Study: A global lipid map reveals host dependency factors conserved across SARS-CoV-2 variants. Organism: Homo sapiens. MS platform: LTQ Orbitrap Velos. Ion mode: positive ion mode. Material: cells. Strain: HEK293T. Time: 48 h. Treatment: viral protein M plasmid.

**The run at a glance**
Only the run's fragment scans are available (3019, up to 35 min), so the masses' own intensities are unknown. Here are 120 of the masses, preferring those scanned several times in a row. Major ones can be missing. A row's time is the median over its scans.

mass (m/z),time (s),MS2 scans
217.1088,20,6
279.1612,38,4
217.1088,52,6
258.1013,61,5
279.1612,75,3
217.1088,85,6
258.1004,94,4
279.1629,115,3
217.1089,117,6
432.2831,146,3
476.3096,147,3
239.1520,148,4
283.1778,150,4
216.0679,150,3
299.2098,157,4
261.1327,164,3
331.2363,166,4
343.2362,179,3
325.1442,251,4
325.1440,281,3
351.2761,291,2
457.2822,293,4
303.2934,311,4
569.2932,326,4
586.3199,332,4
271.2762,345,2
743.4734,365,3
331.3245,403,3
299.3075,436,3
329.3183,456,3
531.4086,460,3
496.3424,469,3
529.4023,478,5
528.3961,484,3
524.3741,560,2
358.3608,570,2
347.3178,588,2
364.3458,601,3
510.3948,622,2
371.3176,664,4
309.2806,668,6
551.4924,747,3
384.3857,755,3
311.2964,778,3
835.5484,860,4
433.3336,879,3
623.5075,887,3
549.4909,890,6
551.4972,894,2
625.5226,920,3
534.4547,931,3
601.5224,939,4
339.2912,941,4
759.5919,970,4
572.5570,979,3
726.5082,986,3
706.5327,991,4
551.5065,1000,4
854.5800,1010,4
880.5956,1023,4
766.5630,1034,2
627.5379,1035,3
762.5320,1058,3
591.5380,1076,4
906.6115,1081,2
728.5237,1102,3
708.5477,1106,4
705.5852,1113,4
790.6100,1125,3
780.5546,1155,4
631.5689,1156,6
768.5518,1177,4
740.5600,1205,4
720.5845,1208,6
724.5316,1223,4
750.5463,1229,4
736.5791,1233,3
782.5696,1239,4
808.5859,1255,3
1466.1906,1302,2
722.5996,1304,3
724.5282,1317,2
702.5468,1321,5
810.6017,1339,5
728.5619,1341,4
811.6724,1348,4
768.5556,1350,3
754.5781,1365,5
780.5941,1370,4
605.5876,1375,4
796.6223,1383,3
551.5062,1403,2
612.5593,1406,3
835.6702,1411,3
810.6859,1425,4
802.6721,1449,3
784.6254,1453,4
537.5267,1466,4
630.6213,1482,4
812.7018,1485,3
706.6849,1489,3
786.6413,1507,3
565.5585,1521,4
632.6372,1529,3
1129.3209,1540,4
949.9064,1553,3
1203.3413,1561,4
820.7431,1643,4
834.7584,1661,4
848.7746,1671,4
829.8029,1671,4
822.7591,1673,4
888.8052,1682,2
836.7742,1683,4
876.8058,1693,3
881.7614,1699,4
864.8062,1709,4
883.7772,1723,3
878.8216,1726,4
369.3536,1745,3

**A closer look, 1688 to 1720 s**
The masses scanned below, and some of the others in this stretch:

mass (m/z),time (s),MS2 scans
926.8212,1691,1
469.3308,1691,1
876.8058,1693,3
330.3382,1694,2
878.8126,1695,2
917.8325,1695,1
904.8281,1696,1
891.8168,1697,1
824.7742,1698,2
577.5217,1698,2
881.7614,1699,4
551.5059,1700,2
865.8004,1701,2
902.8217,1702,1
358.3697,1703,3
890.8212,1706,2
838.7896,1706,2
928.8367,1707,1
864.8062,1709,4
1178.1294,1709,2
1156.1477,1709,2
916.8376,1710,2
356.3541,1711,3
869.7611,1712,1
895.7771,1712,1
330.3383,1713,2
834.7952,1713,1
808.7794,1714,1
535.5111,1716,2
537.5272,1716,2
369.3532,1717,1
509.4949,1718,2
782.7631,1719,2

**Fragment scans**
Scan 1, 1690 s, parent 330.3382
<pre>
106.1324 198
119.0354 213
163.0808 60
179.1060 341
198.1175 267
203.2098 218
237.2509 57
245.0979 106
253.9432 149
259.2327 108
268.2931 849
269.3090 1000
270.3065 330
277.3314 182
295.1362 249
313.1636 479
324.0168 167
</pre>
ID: Composition C20H44NO2+; not identified further. Much of the strong signal is not assigned to this ion.

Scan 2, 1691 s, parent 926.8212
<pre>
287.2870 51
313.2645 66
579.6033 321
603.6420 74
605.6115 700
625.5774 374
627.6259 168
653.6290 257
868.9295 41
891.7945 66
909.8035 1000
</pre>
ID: Composition C59H108NO6+; not identified further. This scan alone may not settle the call.

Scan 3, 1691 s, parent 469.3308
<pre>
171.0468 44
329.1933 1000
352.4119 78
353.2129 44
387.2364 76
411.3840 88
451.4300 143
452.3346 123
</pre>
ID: Tentative composition C28H46NaO4+. This scan alone may not settle the call. Much of the strong signal is not assigned to this ion.

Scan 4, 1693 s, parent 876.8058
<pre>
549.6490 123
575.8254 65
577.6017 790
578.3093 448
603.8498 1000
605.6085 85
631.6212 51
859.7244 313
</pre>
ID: Tentative composition C55H106NO6+. Much of the strong signal is not assigned to this ion.

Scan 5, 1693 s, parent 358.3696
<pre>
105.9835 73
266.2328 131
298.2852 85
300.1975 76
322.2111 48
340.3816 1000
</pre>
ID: Tentative composition C22H48NO2+.

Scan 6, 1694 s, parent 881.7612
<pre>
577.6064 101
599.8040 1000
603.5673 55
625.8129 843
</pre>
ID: Composition C55H102NaO6+; not identified further. This scan alone may not settle the call. Much of the strong signal is not assigned to this ion.

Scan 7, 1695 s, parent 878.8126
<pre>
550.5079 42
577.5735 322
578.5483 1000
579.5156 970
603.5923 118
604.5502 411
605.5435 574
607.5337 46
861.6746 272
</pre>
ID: Tentative composition C55H106NO6+. What was isolated is the M+2 isotope of that ion.

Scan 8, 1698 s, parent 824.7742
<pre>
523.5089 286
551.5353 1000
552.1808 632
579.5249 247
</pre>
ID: Composition C51H102NO6+; not identified further.

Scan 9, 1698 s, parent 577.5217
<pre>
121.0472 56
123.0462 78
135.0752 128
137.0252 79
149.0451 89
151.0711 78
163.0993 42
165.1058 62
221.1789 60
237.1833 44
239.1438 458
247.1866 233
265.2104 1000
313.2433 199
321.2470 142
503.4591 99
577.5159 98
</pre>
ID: Tentative composition C37H69O4+. This scan alone may not settle the call. Much of the strong signal is not assigned to this ion.

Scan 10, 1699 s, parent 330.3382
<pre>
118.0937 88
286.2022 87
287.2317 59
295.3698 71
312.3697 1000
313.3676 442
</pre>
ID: Tentative composition C20H44NO2+. Much of the strong signal is not assigned to this ion.

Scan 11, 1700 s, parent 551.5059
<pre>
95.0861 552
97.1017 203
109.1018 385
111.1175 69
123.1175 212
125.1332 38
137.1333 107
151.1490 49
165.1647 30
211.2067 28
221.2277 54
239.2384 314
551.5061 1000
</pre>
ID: Fragments: 239.2384 C16H31O+, 109.1018 C8H13+, 95.0861 C7H11+. Composition C35H67O4+; not identified further.

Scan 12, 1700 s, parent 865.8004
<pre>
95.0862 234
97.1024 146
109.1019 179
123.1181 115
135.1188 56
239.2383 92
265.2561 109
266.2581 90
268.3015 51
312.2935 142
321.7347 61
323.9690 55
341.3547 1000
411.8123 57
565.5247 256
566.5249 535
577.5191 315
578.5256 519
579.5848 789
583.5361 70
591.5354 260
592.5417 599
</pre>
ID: Tentative composition C53H105N2O6+. This scan alone may not settle the call.

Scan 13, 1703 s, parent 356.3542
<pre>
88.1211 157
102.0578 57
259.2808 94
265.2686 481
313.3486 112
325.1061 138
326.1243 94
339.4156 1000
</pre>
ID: Losses from the precursor: HNCO to 313.3486. Composition C22H46NO2+; not identified further.

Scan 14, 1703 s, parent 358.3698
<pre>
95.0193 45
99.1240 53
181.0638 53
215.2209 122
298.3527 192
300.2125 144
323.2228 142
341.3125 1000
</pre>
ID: Tentative composition C22H48NO2+.

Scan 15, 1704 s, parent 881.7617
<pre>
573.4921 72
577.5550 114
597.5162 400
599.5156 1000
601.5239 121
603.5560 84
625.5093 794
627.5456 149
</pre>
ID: Composition C55H102NaO6+; not identified further. This scan alone may not settle the call. Much of the strong signal is not assigned to this ion.

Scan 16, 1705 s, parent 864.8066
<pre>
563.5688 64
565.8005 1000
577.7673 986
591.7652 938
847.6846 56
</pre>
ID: Tentative composition C54H106NO6+.

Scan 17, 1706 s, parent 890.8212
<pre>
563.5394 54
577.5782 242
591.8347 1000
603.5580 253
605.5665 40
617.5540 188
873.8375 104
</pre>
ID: Peaks explained: 617.5540 C40H73O4+, 603.5580 C36H75O6+. Tentative composition C56H108NO6+. Much of the strong signal is not assigned to this ion.

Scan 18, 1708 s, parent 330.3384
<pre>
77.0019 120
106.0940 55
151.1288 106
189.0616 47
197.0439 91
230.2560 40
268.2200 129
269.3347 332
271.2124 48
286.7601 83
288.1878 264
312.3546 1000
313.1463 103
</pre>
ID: Composition C20H44NO2+; not identified further. Much of the strong signal is not assigned to this ion.

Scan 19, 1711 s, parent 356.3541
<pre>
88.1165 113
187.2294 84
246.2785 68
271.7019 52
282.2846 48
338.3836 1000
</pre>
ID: Tentative composition C22H46NO2+. Much of the strong signal is not assigned to this ion.

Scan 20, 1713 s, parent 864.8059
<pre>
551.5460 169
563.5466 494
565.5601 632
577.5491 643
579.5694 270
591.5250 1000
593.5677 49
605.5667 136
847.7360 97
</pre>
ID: Tentative composition C54H106NO6+.

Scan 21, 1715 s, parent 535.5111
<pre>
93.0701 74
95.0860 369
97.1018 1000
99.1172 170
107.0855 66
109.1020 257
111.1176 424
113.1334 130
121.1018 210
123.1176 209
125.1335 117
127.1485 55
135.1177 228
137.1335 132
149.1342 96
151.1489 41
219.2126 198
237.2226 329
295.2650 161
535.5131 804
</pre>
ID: Tentative composition C35H67O3+.

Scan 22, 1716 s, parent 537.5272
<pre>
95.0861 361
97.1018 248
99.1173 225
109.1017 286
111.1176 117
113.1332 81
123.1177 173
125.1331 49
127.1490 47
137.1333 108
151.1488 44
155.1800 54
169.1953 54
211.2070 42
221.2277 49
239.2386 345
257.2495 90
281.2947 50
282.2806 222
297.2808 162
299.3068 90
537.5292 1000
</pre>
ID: Candidate ion formulas, none certain: C35H69O3+ 0.83. The first would be C35H68O3 as [M+H]+. If C35H69O3+: peaks explained: 239.2386 C16H31O+, 109.1017 C8H13+, 97.1018 C7H13+, 95.0861 C7H11+.

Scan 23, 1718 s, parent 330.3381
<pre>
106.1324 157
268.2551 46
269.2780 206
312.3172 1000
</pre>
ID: Composition C20H44NO2+; not identified further. This scan alone may not settle the call. Much of the strong signal is not assigned to this ion.

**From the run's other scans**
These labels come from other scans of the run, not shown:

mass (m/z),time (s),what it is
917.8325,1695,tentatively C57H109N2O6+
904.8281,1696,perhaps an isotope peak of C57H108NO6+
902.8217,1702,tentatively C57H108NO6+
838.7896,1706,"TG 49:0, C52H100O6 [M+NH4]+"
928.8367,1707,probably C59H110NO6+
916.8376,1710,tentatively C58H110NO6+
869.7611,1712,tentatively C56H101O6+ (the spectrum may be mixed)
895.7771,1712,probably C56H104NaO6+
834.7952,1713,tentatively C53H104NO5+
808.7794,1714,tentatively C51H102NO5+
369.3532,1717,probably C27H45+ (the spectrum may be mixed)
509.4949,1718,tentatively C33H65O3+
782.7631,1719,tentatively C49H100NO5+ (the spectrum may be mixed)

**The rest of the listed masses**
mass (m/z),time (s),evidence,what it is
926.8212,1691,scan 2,probably C59H108NO6+
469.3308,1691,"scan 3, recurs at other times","tentatively C28H46NaO4+ (the spectrum may be mixed) (perhaps background, or a peak's tail)"
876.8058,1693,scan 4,tentatively C55H106NO6+ (the spectrum may be mixed)
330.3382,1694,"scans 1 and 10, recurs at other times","probably C20H44NO2+ (the spectrum may be mixed) (perhaps background, or a peak's tail)"
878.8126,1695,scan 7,perhaps an isotope peak of C55H106NO6+
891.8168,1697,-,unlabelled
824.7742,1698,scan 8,probably C51H102NO6+
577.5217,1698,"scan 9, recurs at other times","tentatively C37H69O4+ (the spectrum may be mixed) (perhaps background, or a peak's tail)"
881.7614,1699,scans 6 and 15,probably C55H102NaO6+ (the spectrum may be mixed)
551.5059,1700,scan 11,C35H67O4+
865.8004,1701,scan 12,tentatively C53H105N2O6+
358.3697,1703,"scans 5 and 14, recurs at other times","tentatively C22H48NO2+ (perhaps background, or a peak's tail)"
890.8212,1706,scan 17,tentatively C56H108NO6+ (the spectrum may be mixed)
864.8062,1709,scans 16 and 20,tentatively C54H106NO6+
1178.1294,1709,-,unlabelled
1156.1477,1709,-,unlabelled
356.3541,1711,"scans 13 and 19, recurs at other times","probably C22H46NO2+ (perhaps background, or a peak's tail)"
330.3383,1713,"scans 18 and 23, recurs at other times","probably C20H44NO2+ (the spectrum may be mixed) (perhaps background, or a peak's tail)"
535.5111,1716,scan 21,tentatively C35H67O3+
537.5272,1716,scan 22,unlabelled